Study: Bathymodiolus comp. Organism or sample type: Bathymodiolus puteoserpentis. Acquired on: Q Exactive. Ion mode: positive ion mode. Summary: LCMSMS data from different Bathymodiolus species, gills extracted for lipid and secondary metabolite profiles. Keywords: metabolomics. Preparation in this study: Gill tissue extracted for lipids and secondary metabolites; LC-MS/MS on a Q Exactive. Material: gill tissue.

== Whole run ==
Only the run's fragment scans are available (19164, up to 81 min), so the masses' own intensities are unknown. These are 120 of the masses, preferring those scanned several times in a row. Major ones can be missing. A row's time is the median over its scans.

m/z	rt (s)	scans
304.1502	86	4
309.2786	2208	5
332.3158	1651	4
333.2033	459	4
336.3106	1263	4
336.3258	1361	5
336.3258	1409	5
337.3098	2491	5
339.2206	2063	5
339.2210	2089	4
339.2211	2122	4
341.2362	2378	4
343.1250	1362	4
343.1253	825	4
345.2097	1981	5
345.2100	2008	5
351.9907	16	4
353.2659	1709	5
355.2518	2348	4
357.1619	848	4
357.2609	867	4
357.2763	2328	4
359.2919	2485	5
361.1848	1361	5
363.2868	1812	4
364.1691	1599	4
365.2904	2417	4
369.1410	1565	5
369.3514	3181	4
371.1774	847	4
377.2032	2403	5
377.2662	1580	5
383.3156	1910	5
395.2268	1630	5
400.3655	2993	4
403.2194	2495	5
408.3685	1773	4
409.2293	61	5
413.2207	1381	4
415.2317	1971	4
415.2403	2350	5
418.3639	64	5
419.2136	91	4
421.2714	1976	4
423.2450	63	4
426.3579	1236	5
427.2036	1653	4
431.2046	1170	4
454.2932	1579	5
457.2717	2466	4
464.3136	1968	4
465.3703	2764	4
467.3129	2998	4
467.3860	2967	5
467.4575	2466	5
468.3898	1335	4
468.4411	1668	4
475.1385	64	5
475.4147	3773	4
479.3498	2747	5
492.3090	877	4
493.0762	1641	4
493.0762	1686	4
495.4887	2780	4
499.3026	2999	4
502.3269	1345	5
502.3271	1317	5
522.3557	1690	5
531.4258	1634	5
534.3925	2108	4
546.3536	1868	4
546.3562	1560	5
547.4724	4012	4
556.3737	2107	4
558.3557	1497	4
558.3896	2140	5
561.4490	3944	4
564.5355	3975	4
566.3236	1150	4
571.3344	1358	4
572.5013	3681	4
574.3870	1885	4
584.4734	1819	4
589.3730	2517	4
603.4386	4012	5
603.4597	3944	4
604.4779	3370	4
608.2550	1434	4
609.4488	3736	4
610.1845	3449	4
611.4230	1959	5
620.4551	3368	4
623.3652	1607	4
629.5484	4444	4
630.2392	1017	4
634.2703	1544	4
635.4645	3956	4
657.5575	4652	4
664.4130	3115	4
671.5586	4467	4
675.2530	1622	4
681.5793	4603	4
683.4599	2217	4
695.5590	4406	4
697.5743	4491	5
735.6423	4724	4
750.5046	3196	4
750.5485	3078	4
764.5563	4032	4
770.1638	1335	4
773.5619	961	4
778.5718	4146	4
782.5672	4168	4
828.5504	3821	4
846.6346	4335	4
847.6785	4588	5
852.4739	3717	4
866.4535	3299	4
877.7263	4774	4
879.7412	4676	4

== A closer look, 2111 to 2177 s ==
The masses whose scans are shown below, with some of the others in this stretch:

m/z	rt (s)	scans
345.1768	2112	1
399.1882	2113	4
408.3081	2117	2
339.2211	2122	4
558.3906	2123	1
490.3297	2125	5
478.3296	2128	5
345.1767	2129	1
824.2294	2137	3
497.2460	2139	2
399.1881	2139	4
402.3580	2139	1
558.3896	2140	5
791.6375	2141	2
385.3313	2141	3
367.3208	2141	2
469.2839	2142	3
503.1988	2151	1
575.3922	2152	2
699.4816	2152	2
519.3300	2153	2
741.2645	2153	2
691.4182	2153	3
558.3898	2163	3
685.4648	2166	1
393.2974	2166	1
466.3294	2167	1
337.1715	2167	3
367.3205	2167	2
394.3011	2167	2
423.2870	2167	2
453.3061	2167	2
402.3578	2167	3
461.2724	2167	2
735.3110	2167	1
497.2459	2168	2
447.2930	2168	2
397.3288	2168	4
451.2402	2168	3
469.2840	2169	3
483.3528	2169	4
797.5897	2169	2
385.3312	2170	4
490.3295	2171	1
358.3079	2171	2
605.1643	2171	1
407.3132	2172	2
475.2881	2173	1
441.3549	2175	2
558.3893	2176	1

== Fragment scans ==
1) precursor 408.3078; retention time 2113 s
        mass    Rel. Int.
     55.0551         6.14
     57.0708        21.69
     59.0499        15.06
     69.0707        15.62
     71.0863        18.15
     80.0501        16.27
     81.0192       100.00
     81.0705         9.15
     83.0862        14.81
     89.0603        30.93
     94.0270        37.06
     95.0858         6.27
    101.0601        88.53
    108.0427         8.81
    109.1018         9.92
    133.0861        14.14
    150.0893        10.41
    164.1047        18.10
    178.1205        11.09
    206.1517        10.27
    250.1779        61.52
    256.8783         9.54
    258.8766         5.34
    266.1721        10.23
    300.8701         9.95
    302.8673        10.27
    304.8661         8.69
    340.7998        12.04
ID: Low-mass fragments fit 133.0861 C6H13O3+, 109.1018 C8H13+, 101.0601 C5H9O2+, 95.0858 C7H11+, 89.0603 C4H9O2+, 83.0862 C6H11+, 81.0705 C6H9+, 80.0501 C5H6N+, 71.0863 C5H11+, 69.0707 C5H9+, 59.0499 C3H7O+. Formula: undetermined. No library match.

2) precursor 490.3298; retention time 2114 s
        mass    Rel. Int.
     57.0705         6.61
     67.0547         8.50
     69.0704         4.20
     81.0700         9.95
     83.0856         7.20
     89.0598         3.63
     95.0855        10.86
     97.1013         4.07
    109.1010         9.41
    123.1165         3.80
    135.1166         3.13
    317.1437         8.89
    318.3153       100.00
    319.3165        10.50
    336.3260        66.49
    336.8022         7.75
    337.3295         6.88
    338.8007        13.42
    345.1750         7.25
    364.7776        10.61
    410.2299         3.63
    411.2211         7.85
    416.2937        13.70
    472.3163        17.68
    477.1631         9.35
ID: The ion is C25H49NO6P+.

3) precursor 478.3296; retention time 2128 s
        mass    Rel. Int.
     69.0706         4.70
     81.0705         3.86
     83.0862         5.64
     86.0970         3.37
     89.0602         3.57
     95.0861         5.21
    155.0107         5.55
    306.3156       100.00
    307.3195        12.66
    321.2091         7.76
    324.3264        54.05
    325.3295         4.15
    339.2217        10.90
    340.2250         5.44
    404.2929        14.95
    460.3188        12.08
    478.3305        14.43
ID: Lipid LPE O-19:2 (C24H48NO6P, [M+H]+); chains and positions are not fixed.
Peak formulas, by exact mass:
69.0706 C5H9+
83.0862 C6H11+
95.0861 C7H11+
155.0107 C3H8O5P+
306.3156 C21H40N+
324.3264 C21H42NO+
404.2929 C21H43NO4P+ (C3H6O2 lost)
460.3188 C24H47NO5P+ (H2O lost)
478.3305 precursor

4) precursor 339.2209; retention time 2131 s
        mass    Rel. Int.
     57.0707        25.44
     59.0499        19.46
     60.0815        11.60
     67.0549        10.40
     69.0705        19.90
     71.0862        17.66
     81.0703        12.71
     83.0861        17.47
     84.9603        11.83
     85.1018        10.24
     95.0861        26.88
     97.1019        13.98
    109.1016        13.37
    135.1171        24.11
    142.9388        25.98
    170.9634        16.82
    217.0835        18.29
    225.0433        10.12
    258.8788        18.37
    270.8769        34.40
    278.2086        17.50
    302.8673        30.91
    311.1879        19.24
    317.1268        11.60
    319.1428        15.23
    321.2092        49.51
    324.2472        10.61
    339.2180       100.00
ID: Low-mass fragments fit 135.1171 C10H15+, 109.1016 C8H13+, 97.1019 C7H13+, 95.0861 C7H11+, 85.1018 C6H13+, 83.0861 C6H11+, 81.0703 C6H9+, 71.0862 C5H11+, 69.0705 C5H9+, 67.0549 C5H7+, 60.0815 C3H10N+, 59.0499 C3H7O+. Formula: undetermined. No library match.

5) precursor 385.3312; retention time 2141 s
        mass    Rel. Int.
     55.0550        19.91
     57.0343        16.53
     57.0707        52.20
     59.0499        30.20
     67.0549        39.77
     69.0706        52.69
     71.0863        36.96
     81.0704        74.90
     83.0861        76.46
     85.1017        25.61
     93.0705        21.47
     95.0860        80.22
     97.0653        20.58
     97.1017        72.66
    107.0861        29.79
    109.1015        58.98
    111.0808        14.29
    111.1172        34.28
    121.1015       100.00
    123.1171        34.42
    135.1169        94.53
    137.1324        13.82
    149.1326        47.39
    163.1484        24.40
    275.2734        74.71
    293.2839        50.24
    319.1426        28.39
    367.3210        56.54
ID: Ion C23H45O4+, likely [M+H]+ of C23H44O4; structure open.
Peak formulas, by exact mass:
55.0550 C4H7+
57.0343 C3H5O+
57.0707 C4H9+
59.0499 C3H7O+
67.0549 C5H7+
69.0706 C5H9+
71.0863 C5H11+
81.0704 C6H9+
83.0861 C6H11+
85.1017 C6H13+
93.0705 C7H9+
95.0860 C7H11+
97.0653 C6H9O+
97.1017 C7H13+
107.0861 C8H11+
109.1015 C8H13+
111.0808 C7H11O+
111.1172 C8H15+
121.1015 C9H13+
123.1171 C9H15+
135.1169 C10H15+
137.1324 C10H17+
149.1326 C11H17+
163.1484 C12H19+
275.2734 C20H35+
293.2839 C20H37O+ (C3H8O3 lost)
367.3210 C23H43O3+ (H2O lost)

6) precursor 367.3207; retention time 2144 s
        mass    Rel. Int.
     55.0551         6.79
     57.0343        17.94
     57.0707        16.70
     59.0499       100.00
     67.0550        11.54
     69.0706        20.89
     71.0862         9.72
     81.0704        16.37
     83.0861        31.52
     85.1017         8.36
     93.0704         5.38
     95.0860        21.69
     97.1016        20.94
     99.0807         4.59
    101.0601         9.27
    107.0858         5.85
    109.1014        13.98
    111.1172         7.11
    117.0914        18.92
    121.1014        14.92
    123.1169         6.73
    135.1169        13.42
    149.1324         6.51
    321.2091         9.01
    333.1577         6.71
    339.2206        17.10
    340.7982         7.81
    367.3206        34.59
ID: Comes out with scan 5, and the two masses fit one molecule, C23H44O4, as [M+H]+ there and [M+H-H2O]+ here. So this ion is probably C23H43O3+.
Peak formulas, by exact mass:
55.0551 C4H7+
57.0343 C3H5O+
57.0707 C4H9+
59.0499 C3H7O+
67.0550 C5H7+
69.0706 C5H9+
71.0862 C5H11+
81.0704 C6H9+
83.0861 C6H11+
85.1017 C6H13+
93.0704 C7H9+
95.0860 C7H11+
97.1016 C7H13+
99.0807 C6H11O+
101.0601 C5H9O2+
107.0858 C8H11+
109.1014 C8H13+
111.1172 C8H15+
117.0914 C6H13O2+
121.1014 C9H13+
123.1169 C9H15+
135.1169 C10H15+
149.1324 C11H17+
367.3206 precursor

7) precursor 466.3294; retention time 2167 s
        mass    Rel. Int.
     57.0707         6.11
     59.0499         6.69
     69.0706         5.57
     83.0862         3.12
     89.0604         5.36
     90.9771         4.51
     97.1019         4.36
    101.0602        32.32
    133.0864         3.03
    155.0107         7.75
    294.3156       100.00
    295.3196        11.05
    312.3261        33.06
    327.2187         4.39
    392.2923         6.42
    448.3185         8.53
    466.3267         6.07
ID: Ion C23H49NO6P+, likely [M+H]+ of C23H48NO6P; structure open. Class: Glycerophospholipids.
Peak formulas, by exact mass:
57.0707 C4H9+
59.0499 C3H7O+
69.0706 C5H9+
97.1019 C7H13+
101.0602 C5H9O2+
155.0107 C3H8O5P+
294.3156 C20H40N+
312.3261 C20H42NO+
392.2923 C20H43NO4P+ (C3H6O2 lost)
448.3185 C23H47NO5P+ (H2O lost)
466.3267 precursor

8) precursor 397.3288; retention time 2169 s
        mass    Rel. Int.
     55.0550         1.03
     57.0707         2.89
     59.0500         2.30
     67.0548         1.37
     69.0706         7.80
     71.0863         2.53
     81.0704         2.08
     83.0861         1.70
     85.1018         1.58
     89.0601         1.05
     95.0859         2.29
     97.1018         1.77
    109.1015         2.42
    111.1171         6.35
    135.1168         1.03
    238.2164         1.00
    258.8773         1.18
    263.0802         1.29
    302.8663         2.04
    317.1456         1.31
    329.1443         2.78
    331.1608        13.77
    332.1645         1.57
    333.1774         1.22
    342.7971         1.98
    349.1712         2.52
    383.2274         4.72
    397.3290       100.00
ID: Ion formula probably C22H46NaO4+.
Peak formulas, by exact mass:
55.0550 C4H7+
57.0707 C4H9+
59.0500 C3H7O+
67.0548 C5H7+
69.0706 C5H9+
71.0863 C5H11+
81.0704 C6H9+
83.0861 C6H11+
85.1018 C6H13+
95.0859 C7H11+
97.1018 C7H13+
109.1015 C8H13+
111.1171 C8H15+
135.1168 C10H15+
397.3290 precursor

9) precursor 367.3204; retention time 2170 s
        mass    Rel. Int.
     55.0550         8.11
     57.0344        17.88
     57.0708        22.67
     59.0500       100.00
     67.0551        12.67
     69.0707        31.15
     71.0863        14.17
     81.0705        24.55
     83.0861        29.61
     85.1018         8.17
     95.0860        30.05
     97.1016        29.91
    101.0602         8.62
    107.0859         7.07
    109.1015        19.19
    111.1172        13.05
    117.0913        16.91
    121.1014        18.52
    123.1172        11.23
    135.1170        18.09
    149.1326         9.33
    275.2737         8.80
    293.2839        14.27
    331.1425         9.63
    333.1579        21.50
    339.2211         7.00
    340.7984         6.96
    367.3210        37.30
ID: The ion is C23H43O3+. Class: Glycerolipids.
Peak formulas, by exact mass:
55.0550 C4H7+
57.0344 C3H5O+
57.0708 C4H9+
59.0500 C3H7O+
67.0551 C5H7+
69.0707 C5H9+
71.0863 C5H11+
81.0705 C6H9+
83.0861 C6H11+
85.1018 C6H13+
95.0860 C7H11+
97.1016 C7H13+
101.0602 C5H9O2+
107.0859 C8H11+
109.1015 C8H13+
111.1172 C8H15+
117.0913 C6H13O2+
121.1014 C9H13+
123.1172 C9H15+
135.1170 C10H15+
149.1326 C11H17+
275.2737 C20H35+ (C3H8O3 lost)
293.2839 C20H37O+ (C3H6O2 lost)
367.3210 precursor

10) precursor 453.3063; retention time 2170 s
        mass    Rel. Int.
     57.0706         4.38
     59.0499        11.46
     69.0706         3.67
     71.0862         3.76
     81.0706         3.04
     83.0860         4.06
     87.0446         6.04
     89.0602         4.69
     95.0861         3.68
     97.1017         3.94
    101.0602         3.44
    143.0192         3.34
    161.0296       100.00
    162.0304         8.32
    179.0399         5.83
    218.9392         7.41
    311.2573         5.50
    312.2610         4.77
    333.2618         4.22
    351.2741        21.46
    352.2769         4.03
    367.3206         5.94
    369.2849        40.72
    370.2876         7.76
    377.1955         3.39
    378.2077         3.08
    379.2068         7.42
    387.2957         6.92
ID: Low-mass fragments fit 87.0446 C4H7O2+, 59.0499 C3H7O+. Formula: undetermined. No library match.

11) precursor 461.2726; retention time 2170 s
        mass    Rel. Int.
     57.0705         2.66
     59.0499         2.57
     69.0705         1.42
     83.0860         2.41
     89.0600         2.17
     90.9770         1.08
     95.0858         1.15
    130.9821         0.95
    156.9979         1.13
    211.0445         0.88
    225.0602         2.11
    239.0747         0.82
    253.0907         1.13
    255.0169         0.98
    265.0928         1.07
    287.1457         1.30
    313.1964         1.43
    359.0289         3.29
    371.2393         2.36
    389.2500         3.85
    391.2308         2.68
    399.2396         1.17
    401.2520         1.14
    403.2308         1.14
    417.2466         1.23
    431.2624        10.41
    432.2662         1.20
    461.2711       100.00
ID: Ion C21H42NaO9+, likely [M+Na]+ of C21H42O9; structure open. A better scan would help confirm this.
Peak formulas, by exact mass:
57.0705 C4H9+
59.0499 C3H7O+
69.0705 C5H9+
83.0860 C6H11+
89.0600 C4H9O2+
95.0858 C7H11+
265.0928 C10H17O8+
391.2308 C17H36NaO8+ (C4H6O lost)
401.2520 C19H38NaO7+ (C2H4O2 lost)
403.2308 C18H36NaO8+ (C3H6O lost)
417.2466 C19H38NaO8+ (C2H4O lost)
431.2624 C20H40NaO8+ (CH2O lost)
461.2711 precursor

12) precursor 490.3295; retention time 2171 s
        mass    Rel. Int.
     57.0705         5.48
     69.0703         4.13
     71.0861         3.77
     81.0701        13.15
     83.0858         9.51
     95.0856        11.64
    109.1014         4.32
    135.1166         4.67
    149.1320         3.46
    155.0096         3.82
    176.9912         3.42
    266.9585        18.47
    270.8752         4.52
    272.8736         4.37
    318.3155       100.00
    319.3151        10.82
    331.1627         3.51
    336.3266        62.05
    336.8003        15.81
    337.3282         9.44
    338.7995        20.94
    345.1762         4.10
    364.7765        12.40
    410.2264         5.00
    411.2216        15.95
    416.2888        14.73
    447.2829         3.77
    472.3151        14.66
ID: A weak lead: LPE O-20:3, C25H48NO6P, [M+H]+.
Peak formulas, by exact mass:
57.0705 C4H9+
69.0703 C5H9+
81.0701 C6H9+
83.0858 C6H11+
95.0856 C7H11+
109.1014 C8H13+
135.1166 C10H15+
318.3155 C22H40N+
336.3266 C22H42NO+

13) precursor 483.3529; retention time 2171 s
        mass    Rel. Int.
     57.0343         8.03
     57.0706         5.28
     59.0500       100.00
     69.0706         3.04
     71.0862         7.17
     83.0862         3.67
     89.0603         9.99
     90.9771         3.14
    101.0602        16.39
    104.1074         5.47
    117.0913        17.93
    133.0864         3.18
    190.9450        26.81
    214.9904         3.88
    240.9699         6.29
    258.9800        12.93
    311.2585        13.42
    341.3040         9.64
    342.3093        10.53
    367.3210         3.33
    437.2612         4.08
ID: [M+H]+ of C24H50O9; probably PPG (8), CC(O)COC(C)COC(C)COC(C)COC(C)COC(C)COC(C)COC(C)CO or a near isomer. Class: Organooxygen compounds.
Peak formulas, by exact mass:
57.0343 C3H5O+
57.0706 C4H9+
59.0500 C3H7O+
71.0862 C5H11+
89.0603 C4H9O2+
101.0602 C5H9O2+
117.0913 C6H13O2+
Ranked candidates for C24H50O9 [M+H]+:
PPG (8), CC(O)COC(C)COC(C)COC(C)COC(C)COC(C)COC(C)COC(C)CO 0.22
CC(O)COC(C)COC(C)COC(C)COCC(C)OCC(C)OCC(C)OCC(C)O 0.13
not listed 0.65

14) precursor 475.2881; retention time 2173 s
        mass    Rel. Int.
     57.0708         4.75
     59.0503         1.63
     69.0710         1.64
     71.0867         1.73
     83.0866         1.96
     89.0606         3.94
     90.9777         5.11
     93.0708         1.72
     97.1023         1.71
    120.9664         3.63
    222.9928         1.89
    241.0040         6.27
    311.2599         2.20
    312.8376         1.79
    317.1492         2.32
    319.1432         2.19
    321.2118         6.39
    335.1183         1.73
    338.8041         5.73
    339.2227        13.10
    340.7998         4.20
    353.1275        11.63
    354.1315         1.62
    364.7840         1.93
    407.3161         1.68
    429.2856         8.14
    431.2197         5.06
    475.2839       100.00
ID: Low-mass fragments fit 89.0606 C4H9O2+. Formula: undetermined. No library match.

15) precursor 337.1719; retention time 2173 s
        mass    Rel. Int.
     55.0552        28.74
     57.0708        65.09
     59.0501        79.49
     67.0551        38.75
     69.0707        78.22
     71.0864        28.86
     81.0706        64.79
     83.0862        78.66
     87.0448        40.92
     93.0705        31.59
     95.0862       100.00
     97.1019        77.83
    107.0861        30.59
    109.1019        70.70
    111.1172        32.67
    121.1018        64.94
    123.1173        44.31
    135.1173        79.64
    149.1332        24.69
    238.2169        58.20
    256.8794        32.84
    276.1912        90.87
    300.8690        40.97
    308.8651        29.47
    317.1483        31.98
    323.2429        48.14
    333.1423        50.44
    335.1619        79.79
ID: Ion formula probably C12H25N4O7+. The call may need more than this one scan.
Peak formulas, by exact mass:
55.0552 C4H7+
57.0708 C4H9+
59.0501 C3H7O+
67.0551 C5H7+
69.0707 C5H9+
71.0864 C5H11+
81.0706 C6H9+
83.0862 C6H11+
87.0448 C4H7O2+
93.0705 C7H9+
95.0862 C7H11+
97.1019 C7H13+
107.0861 C8H11+
109.1019 C8H13+
111.1172 C8H15+
121.1018 C9H13+
123.1173 C9H15+
135.1173 C10H15+

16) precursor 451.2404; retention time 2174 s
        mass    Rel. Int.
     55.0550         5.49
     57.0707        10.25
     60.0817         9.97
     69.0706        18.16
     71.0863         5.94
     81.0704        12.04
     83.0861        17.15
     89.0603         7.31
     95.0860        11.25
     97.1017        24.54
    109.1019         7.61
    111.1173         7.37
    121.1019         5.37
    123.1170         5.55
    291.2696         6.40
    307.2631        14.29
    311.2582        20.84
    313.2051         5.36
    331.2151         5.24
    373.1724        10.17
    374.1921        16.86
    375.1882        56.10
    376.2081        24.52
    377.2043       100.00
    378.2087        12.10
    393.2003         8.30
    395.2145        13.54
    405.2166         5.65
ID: Low-mass fragments fit 123.1170 C9H15+, 121.1019 C9H13+, 111.1173 C8H15+, 109.1019 C8H13+, 97.1017 C7H13+, 95.0860 C7H11+, 89.0603 C4H9O2+, 83.0861 C6H11+, 81.0704 C6H9+, 71.0863 C5H11+, 69.0706 C5H9+, 57.0707 C4H9+, 55.0550 C4H7+. Tentative formulas, best first: C18H35N4O9+, score 0.11. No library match.

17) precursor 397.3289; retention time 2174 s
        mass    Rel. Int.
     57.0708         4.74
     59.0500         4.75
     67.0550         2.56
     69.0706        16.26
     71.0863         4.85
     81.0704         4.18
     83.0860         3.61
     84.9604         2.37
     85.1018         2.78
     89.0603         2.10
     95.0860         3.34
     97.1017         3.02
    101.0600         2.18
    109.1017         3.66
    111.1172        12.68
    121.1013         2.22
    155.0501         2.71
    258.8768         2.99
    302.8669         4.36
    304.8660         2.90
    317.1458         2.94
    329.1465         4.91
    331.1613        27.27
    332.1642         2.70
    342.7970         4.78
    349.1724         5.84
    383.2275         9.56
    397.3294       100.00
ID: Ion formula probably C22H46NaO4+.

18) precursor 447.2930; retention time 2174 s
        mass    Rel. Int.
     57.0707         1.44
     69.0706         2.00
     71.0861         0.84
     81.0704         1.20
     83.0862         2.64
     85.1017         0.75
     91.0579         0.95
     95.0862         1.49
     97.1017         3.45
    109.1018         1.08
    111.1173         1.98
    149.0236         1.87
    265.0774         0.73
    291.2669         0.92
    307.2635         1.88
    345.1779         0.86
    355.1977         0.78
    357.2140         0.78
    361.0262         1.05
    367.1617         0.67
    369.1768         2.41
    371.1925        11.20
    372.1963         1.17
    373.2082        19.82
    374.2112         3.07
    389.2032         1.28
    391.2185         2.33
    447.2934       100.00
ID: The ion is C21H44NaO8+. This ion alone may not settle the call.

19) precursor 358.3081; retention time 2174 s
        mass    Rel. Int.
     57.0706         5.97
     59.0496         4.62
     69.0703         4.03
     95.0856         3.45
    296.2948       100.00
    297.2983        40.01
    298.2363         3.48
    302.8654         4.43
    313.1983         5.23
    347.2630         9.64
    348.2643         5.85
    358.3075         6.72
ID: Ion formula probably C22H41NNaO+. This ion alone may not settle the call.
Peak formulas, by exact mass:
57.0706 C4H9+
59.0496 C3H7O+
69.0703 C5H9+
296.2948 C19H38NO+ (C3H3Na lost)
358.3075 precursor

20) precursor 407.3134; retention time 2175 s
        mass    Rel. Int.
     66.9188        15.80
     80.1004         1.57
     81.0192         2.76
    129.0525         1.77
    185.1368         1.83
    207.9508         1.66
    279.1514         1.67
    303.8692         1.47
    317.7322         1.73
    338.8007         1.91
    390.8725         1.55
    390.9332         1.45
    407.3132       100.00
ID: The ion is C23H44NaO4+. This ion alone may not settle the call.

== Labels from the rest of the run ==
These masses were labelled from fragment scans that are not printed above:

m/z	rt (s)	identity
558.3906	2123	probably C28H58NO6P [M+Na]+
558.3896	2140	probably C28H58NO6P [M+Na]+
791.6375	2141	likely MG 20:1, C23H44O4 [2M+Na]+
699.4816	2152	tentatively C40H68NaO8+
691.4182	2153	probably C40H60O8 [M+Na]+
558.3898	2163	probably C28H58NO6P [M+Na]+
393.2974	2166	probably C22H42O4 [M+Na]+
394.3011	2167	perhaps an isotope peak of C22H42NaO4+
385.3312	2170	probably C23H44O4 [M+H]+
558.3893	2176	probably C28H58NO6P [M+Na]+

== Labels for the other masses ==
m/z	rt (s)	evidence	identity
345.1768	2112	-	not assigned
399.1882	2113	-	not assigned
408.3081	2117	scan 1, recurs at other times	not assigned (perhaps background, or a peak's tail)
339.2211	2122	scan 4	not assigned
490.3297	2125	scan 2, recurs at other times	probably C25H49NO6P+ (perhaps background, or a peak's tail)
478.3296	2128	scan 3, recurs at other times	LPE O-19:2, C24H48NO6P [M+H]+ (perhaps background, or a peak's tail)
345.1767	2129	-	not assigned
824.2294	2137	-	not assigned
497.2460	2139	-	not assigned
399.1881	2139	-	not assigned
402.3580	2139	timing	probably [M+NH4]+ of the molecule that gives 791.6375 (likely MG 20:1)
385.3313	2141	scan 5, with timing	probably [M+H]+ of the molecule that gives 791.6375 (likely MG 20:1)
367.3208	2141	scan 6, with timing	probably [M+H-H2O]+ of the molecule that gives 791.6375 (likely MG 20:1)
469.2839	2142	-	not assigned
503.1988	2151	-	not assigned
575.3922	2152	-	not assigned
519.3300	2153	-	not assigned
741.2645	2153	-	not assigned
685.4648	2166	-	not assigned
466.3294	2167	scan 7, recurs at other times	probably C23H48NO6P [M+H]+ (perhaps background, or a peak's tail)
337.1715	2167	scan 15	tentatively C12H25N4O7+
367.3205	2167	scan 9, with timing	probably [M+H-H2O]+ of the molecule that gives 385.3312 (C23H44O4)
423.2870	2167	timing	probably [M+K]+ of the molecule that gives 385.3312 (C23H44O4)
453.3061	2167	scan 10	not assigned
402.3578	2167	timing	probably [M+NH4]+ of the molecule that gives 385.3312 (C23H44O4)
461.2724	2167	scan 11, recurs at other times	probably C21H42O9 [M+Na]+ (perhaps background, or a peak's tail)
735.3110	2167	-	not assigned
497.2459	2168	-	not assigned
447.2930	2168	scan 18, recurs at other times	probably C21H44NaO8+ (perhaps background, or a peak's tail)
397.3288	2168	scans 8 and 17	tentatively C22H46NaO4+
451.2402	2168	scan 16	not assigned
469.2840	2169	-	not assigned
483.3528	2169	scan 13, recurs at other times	likely PPG (8) or an isomer, C24H50O9 [M+H]+, usually a lab contaminant (perhaps background, or a peak's tail)
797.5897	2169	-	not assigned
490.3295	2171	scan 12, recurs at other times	tentatively LPE O-20:3, C25H48NO6P [M+H]+ (perhaps background, or a peak's tail)
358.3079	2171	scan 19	tentatively C22H41NNaO+
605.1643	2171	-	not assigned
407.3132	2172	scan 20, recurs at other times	probably C23H44NaO4+ (perhaps background, or a peak's tail)
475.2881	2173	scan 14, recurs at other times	not assigned (perhaps background, or a peak's tail)
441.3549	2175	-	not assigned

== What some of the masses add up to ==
- At 2141 s, 4 masses probably come from one molecule, likely MG 20:1 (C23H44O4): 791.6375 [2M+Na]+, 385.3313 [M+H]+, 402.3580 [M+NH4]+ and 367.3208 [M+H-H2O]+.
- At 2170 s, 4 masses probably come from one molecule, C23H44O4: 385.3312 [M+H]+, 402.3578 [M+NH4]+, 423.2870 [M+K]+ and 367.3205 [M+H-H2O]+.